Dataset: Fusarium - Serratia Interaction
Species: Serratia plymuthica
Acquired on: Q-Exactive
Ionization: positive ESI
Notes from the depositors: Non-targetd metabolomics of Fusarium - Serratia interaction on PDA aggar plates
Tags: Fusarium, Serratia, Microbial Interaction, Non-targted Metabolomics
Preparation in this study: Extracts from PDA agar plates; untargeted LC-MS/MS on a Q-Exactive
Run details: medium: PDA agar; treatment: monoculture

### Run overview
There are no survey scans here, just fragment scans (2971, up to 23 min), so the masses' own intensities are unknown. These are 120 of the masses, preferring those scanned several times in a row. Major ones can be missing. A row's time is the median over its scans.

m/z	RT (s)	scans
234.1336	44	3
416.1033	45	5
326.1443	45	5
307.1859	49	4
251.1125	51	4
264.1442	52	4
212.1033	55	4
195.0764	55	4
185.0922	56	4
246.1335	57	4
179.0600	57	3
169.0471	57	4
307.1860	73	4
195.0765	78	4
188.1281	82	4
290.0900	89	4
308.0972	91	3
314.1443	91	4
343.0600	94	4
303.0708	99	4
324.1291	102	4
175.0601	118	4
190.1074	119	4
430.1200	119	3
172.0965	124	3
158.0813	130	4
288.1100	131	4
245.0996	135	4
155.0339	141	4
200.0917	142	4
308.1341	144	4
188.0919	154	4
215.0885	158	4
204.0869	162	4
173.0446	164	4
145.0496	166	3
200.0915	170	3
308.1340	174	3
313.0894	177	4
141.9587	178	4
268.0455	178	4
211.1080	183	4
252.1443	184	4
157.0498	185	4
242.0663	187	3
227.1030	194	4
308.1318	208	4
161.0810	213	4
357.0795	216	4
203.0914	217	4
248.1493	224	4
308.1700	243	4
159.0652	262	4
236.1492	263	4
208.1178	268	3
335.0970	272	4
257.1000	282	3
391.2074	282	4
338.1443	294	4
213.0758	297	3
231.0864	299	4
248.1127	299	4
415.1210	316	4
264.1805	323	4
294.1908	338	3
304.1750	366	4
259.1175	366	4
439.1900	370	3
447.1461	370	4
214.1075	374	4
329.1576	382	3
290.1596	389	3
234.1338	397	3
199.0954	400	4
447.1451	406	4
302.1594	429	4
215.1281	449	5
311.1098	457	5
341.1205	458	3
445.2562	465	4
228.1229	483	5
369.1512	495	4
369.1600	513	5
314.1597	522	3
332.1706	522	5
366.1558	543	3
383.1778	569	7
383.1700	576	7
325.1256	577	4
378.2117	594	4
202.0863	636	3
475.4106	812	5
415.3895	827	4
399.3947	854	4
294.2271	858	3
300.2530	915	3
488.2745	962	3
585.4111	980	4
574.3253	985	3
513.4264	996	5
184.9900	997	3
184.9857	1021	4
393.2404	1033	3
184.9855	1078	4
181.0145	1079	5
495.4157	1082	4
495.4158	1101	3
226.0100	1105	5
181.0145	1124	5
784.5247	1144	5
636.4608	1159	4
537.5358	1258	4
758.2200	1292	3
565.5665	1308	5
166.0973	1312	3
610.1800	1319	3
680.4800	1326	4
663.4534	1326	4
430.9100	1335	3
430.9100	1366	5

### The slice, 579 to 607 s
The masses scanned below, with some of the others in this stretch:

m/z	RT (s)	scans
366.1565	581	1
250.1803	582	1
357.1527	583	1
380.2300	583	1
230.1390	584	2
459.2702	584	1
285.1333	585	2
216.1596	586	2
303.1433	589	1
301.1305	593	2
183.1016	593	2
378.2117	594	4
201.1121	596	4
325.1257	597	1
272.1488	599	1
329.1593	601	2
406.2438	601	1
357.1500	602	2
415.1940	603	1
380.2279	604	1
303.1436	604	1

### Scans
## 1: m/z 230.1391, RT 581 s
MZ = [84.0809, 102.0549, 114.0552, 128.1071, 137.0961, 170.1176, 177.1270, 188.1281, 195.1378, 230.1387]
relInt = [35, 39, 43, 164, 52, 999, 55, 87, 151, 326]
The ion is C11H20NO4+. (p = 0.99).
Peak assignments:
  230.1387 C11H20NO4+ precursor
  188.1281 C9H18NO3+ (C2H2O lost)
  170.1176 C9H16NO2+ (C2H4O2 lost)
  137.0961 C9H13O+ (C2H7NO3 lost)
  128.1071 C7H14NO+ (C4H6O3 lost)
  114.0552 C5H8NO2+ (C6H12O2 lost)

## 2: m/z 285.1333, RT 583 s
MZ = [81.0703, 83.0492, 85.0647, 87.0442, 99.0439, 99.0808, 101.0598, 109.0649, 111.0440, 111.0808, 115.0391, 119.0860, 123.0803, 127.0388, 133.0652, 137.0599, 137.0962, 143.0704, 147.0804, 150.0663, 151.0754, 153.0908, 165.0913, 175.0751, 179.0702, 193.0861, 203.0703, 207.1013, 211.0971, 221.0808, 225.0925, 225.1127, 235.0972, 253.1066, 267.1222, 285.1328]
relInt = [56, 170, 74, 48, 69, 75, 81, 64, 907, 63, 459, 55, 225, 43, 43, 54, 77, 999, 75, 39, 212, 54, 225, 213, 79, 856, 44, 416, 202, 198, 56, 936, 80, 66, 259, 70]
The ion is C14H21O6+. (p = 0.99).
Peak assignments:
  285.1328 C14H21O6+ precursor
  267.1222 C14H19O5+ (H2O lost)
  253.1066 C13H17O5+ (CH4O lost)
  235.0972 C13H15O4+
  225.1127 C12H17O4+ (C2H4O2 lost)
  221.0808 C12H13O4+
  211.0971 C11H15O4+ (C3H6O2 lost)
  207.1013 C12H15O3+ (C2H6O3 lost)
  203.0703 C12H11O3+
  193.0861 C11H13O3+ (C3H8O3 lost)
  179.0702 C10H11O3+ (C4H10O3 lost)
  175.0751 C11H11O2+
  165.0913 C10H13O2+ (C4H8O4 lost)
  153.0908 C9H13O2+ (C5H8O4 lost)
  151.0754 C9H11O2+ (C5H10O4 lost)
  147.0804 C10H11O+ (C4H10O5 lost)
  143.0704 C7H11O3+ (C7H10O3 lost)
  137.0962 C9H13O+ (C5H8O5 lost)
  137.0599 C8H9O2+ (C6H12O4 lost)
  133.0652 C9H9O+ (C5H12O5 lost)
  127.0388 C6H7O3+ (C8H14O3 lost)
  123.0803 C8H11O+ (C6H10O5 lost)
  119.0860 C9H11+ (C5H10O6 lost)
  115.0391 C5H7O3+ (C9H14O3 lost)
  111.0808 C7H11O+ (C7H10O5 lost)
  111.0440 C6H7O2+ (C8H14O4 lost)
  109.0649 C7H9O+ (C7H12O5 lost)
  101.0598 C5H9O2+ (C9H12O4 lost)
  99.0808 C6H11O+ (C8H10O5 lost)
  99.0439 C5H7O2+ (C9H14O4 lost)
  87.0442 C4H7O2+ (C10H14O4 lost)
  85.0647 C5H9O+
  83.0492 C5H7O+
  81.0703 C6H9+

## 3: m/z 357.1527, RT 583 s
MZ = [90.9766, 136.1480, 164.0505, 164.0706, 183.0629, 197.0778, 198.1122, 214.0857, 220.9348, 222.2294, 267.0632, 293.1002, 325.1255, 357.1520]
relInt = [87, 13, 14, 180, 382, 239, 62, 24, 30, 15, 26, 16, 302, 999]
Likely formula C15H26O8 ([M+Na]+, ion C15H26NaO8+). This scan alone may not settle the call. (p = 0.72).
Peak assignments:
  357.1520 C15H26NaO8+ precursor
  325.1255 C14H22NaO7+ (CH4O lost)
  197.0778 C8H14NaO4+ (C7H12O4 lost)
  183.0629 C7H12NaO4+ (C8H14O4 lost)

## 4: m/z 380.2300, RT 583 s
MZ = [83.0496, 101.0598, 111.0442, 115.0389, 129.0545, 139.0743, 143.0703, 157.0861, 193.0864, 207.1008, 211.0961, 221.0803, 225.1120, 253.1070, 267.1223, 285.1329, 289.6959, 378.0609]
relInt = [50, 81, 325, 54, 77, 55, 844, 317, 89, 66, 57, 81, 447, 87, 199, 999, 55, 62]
Small ions: 157.0861 C8H13O3+, 115.0389 C5H7O3+, 111.0442 C6H7O2+, 101.0598 C5H9O2+, 83.0496 C5H7O+.

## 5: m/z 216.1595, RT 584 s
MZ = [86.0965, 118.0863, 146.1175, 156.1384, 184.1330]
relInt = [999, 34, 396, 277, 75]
Likely formula C11H21NO3 ([M+H]+, ion C11H22NO3+). (p = 0.99). Class: Carboxylic acids and derivatives.
Peak assignments:
  184.1330 C10H18NO2+ (CH4O lost)
  156.1384 C9H18NO+ (C2H4O2 lost)
  146.1175 C7H16NO2+ (C4H6O lost)
  86.0965 C5H12N+ (C6H10O3 lost)

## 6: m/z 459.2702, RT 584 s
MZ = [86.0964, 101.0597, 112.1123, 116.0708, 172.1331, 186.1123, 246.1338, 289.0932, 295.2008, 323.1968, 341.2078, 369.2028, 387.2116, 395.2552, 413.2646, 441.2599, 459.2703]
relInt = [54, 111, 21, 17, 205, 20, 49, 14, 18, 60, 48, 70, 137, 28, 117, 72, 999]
Tentative composition C22H39N2O8+. (p = 0.82).
Peak assignments:
  459.2703 C22H39N2O8+ precursor
  441.2599 C22H37N2O7+ (H2O lost)
  413.2646 C21H37N2O6+ (CH2O2 lost)
  395.2552 C21H35N2O5+ (CH2O2 + H2O lost)
  387.2116 C18H31N2O7+ (C4H8O lost)
  369.2028 C18H29N2O6+ (C4H10O2 lost)
  341.2078 C17H29N2O5+ (C5H10O3 lost)
  323.1968 C17H27N2O4+ (C5H12O4 lost)
  295.2008 C16H27N2O3+ (C6H12O5 lost)
  289.0932 C12H17O8+ (C10H22N2 lost)
  246.1338 C11H20NO5+
  186.1123 C9H16NO3+
  172.1331 C9H18NO2+
  116.0708 C5H10NO2+
  112.1123 C7H14N+
  101.0597 C5H9O2+
  86.0964 C5H12N+

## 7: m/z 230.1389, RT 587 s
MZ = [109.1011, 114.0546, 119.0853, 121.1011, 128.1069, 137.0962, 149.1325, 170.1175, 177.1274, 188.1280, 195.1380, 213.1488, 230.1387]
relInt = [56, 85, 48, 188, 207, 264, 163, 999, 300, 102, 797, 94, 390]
The ion is C11H20NO4+. (p = 0.99).
Peak assignments:
  230.1387 C11H20NO4+ precursor
  188.1280 C9H18NO3+ (C2H2O lost)
  170.1175 C9H16NO2+ (C2H4O2 lost)
  137.0962 C9H13O+ (C2H7NO3 lost)
  128.1069 C7H14NO+ (C4H6O3 lost)
  121.1011 C9H13+ (C2H7NO4 lost)
  119.0853 C9H11+
  114.0546 C5H8NO2+ (C6H12O2 lost)
  109.1011 C8H13+ (C3H7NO4 lost)

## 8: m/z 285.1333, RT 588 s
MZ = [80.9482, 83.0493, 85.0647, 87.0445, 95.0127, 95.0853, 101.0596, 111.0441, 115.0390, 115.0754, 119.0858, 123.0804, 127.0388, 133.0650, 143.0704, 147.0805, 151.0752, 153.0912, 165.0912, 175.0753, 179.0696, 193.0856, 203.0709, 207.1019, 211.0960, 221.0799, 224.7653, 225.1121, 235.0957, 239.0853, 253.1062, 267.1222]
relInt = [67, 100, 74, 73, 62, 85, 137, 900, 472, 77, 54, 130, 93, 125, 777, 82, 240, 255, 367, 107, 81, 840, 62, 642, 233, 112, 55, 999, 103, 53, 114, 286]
The ion is C14H21O6+. (p = 0.99).
Peak assignments:
  267.1222 C14H19O5+ (H2O lost)
  253.1062 C13H17O5+ (CH4O lost)
  235.0957 C13H15O4+
  225.1121 C12H17O4+ (C2H4O2 lost)
  221.0799 C12H13O4+
  211.0960 C11H15O4+ (C3H6O2 lost)
  207.1019 C12H15O3+ (C2H6O3 lost)
  203.0709 C12H11O3+
  193.0856 C11H13O3+ (C3H8O3 lost)
  179.0696 C10H11O3+ (C4H10O3 lost)
  175.0753 C11H11O2+
  165.0912 C10H13O2+ (C4H8O4 lost)
  153.0912 C9H13O2+ (C5H8O4 lost)
  151.0752 C9H11O2+ (C5H10O4 lost)
  147.0805 C10H11O+ (C4H10O5 lost)
  143.0704 C7H11O3+ (C7H10O3 lost)
  133.0650 C9H9O+ (C5H12O5 lost)
  127.0388 C6H7O3+ (C8H14O3 lost)
  123.0804 C8H11O+ (C6H10O5 lost)
  119.0858 C9H11+ (C5H10O6 lost)
  115.0754 C6H11O2+ (C8H10O4 lost)
  115.0390 C5H7O3+ (C9H14O3 lost)
  111.0441 C6H7O2+ (C8H14O4 lost)
  101.0596 C5H9O2+ (C9H12O4 lost)
  95.0853 C7H11+ (C7H10O6 lost)
  95.0127 C5H3O2+ (C9H18O4 lost)
  87.0445 C4H7O2+ (C10H14O4 lost)
  85.0647 C5H9O+
  83.0493 C5H7O+

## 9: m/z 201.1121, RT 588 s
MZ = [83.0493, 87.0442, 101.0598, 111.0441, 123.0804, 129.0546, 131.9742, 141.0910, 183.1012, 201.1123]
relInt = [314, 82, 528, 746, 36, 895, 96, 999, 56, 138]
The ion is C10H17O4+. (p = 0.99).
Peak assignments:
  201.1123 C10H17O4+ precursor
  183.1012 C10H15O3+ (H2O lost)
  141.0910 C8H13O2+ (C2H4O2 lost)
  129.0546 C6H9O3+ (C4H8O lost)
  111.0441 C6H7O2+ (C4H10O2 lost)
  101.0598 C5H9O2+ (C5H8O2 lost)
  87.0442 C4H7O2+ (C6H10O2 lost)
  83.0493 C5H7O+ (C5H10O3 lost)

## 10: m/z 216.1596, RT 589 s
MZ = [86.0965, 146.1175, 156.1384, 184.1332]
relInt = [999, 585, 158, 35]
Likely formula C11H21NO3 ([M+H]+, ion C11H22NO3+). (p = 0.99). Class: Carboxylic acids and derivatives.
Peak assignments:
  156.1384 C9H18NO+ (C2H4O2 lost)
  146.1175 C7H16NO2+ (C4H6O lost)
  86.0965 C5H12N+ (C6H10O3 lost)

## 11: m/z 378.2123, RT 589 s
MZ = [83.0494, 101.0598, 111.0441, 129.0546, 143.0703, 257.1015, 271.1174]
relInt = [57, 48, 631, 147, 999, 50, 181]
Likely formula C17H28O8 ([M+NH4]+, ion C17H32NO8+). (p = 0.89). Class: Carboxylic acids and derivatives.
Peak assignments:
  143.0703 C7H11O3+
  129.0546 C6H9O3+
  111.0441 C6H7O2+
  101.0598 C5H9O2+
  83.0494 C5H7O+

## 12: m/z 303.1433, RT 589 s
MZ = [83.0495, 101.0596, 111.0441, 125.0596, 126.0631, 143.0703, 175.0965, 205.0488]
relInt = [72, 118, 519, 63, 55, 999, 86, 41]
The ion is C14H23O7+. (p = 0.99).
Peak assignments:
  205.0488 C11H9O4+
  175.0965 C8H15O4+ (C6H8O3 lost)
  143.0703 C7H11O3+ (C7H12O4 lost)
  125.0596 C7H9O2+ (C7H14O5 lost)
  111.0441 C6H7O2+ (C8H16O5 lost)
  101.0596 C5H9O2+
  83.0495 C5H7O+
Structure candidates for C14H22O7 [M+H]+, most likely first:
  6-O-(6-methoxy-6-oxohexanoyl) 1-O-methyl hexanedioate, COC(=O)CCCCC(=O)OC(=O)CCCCC(=O)OC, p=0.11
  other, p=0.89

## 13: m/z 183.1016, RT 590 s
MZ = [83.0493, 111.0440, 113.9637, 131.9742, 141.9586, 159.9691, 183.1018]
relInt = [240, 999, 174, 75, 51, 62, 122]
The ion is C10H15O3+. (p = 1.00).
Peak assignments:
  183.1018 C10H15O3+ precursor
  111.0440 C6H7O2+ (C4H8O lost)
  83.0493 C5H7O+ (C5H8O2 lost)

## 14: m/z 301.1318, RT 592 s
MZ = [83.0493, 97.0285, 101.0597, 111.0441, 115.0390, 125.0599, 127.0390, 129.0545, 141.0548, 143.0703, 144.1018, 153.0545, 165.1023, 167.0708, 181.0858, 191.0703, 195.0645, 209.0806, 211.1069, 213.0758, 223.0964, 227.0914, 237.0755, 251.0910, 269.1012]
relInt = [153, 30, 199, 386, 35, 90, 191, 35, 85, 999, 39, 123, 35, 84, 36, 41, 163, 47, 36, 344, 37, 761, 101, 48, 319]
Small ions: 143.0703 C7H11O3+, 141.0548 C7H9O3+, 127.0390 C6H7O3+, 125.0599 C7H9O2+, 101.0597 C5H9O2+, 83.0493 C5H7O+.

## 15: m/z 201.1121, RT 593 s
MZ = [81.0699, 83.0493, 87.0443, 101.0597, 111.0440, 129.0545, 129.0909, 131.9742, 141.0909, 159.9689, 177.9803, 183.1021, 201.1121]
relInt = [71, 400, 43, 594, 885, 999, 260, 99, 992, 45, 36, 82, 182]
The ion is C10H17O4+. (p = 0.99).
Peak assignments:
  201.1121 C10H17O4+ precursor
  183.1021 C10H15O3+ (H2O lost)
  141.0909 C8H13O2+ (C2H4O2 lost)
  129.0909 C7H13O2+ (C3H4O2 lost)
  129.0545 C6H9O3+ (C4H8O lost)
  111.0440 C6H7O2+ (C4H10O2 lost)
  101.0597 C5H9O2+ (C5H8O2 lost)
  87.0443 C4H7O2+ (C6H10O2 lost)
  83.0493 C5H7O+ (C5H10O3 lost)
  81.0699 C6H9+ (C4H8O4 lost)

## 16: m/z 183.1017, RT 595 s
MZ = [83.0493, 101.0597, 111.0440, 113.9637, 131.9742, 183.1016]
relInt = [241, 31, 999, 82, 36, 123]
The ion is C10H15O3+. (p = 0.99).
Peak assignments:
  183.1016 C10H15O3+ precursor
  111.0440 C6H7O2+ (C4H8O lost)
  83.0493 C5H7O+ (C5H8O2 lost)

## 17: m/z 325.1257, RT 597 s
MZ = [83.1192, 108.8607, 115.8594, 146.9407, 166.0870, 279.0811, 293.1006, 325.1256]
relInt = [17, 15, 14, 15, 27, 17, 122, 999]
The ion is C14H22NaO7+. This ion alone may not settle the call. (p = 0.92).
Peak assignments:
  325.1256 C14H22NaO7+ precursor
  293.1006 C13H18NaO6+ (CH4O lost)

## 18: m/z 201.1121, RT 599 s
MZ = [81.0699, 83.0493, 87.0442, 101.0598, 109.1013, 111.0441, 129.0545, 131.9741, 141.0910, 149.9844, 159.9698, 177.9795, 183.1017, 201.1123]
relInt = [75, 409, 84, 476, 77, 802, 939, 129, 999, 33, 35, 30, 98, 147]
The ion is C10H17O4+. (p = 0.99).
Peak assignments:
  201.1123 C10H17O4+ precursor
  183.1017 C10H15O3+ (H2O lost)
  141.0910 C8H13O2+ (C2H4O2 lost)
  129.0545 C6H9O3+ (C4H8O lost)
  111.0441 C6H7O2+ (C4H10O2 lost)
  109.1013 C8H13+ (C2H4O4 lost)
  101.0598 C5H9O2+ (C5H8O2 lost)
  87.0442 C4H7O2+ (C6H10O2 lost)
  83.0493 C5H7O+ (C5H10O3 lost)
  81.0699 C6H9+ (C4H8O4 lost)

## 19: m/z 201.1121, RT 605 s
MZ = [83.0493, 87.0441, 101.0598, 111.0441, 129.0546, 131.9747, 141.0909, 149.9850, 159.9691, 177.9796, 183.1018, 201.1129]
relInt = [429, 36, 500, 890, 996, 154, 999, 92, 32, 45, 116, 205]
The ion is C10H17O4+. (p = 0.99).
Peak assignments:
  201.1129 C10H17O4+ precursor
  183.1018 C10H15O3+ (H2O lost)
  141.0909 C8H13O2+ (C2H4O2 lost)
  129.0546 C6H9O3+ (C4H8O lost)
  111.0441 C6H7O2+ (C4H10O2 lost)
  101.0598 C5H9O2+ (C5H8O2 lost)
  83.0493 C5H7O+ (C5H10O3 lost)

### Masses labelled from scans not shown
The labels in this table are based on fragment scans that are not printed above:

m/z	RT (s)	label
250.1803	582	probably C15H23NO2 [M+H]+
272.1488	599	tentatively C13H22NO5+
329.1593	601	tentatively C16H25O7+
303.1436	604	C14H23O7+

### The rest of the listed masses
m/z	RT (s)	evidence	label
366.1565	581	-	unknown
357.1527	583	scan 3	probably C15H26O8 [M+Na]+
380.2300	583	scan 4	unknown
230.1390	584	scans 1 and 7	C11H20NO4+
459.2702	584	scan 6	tentatively C22H39N2O8+
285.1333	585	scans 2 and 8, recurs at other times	C14H21O6+ (perhaps background, or a peak's tail)
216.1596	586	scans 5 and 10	probably C11H21NO3 [M+H]+
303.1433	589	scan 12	C14H23O7+
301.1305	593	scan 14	unknown
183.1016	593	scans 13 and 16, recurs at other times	C10H15O3+ (perhaps background, or a peak's tail)
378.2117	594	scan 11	probably C17H28O8 [M+NH4]+
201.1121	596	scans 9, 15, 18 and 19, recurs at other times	C10H17O4+ (perhaps background, or a peak's tail)
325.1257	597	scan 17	probably C14H22NaO7+
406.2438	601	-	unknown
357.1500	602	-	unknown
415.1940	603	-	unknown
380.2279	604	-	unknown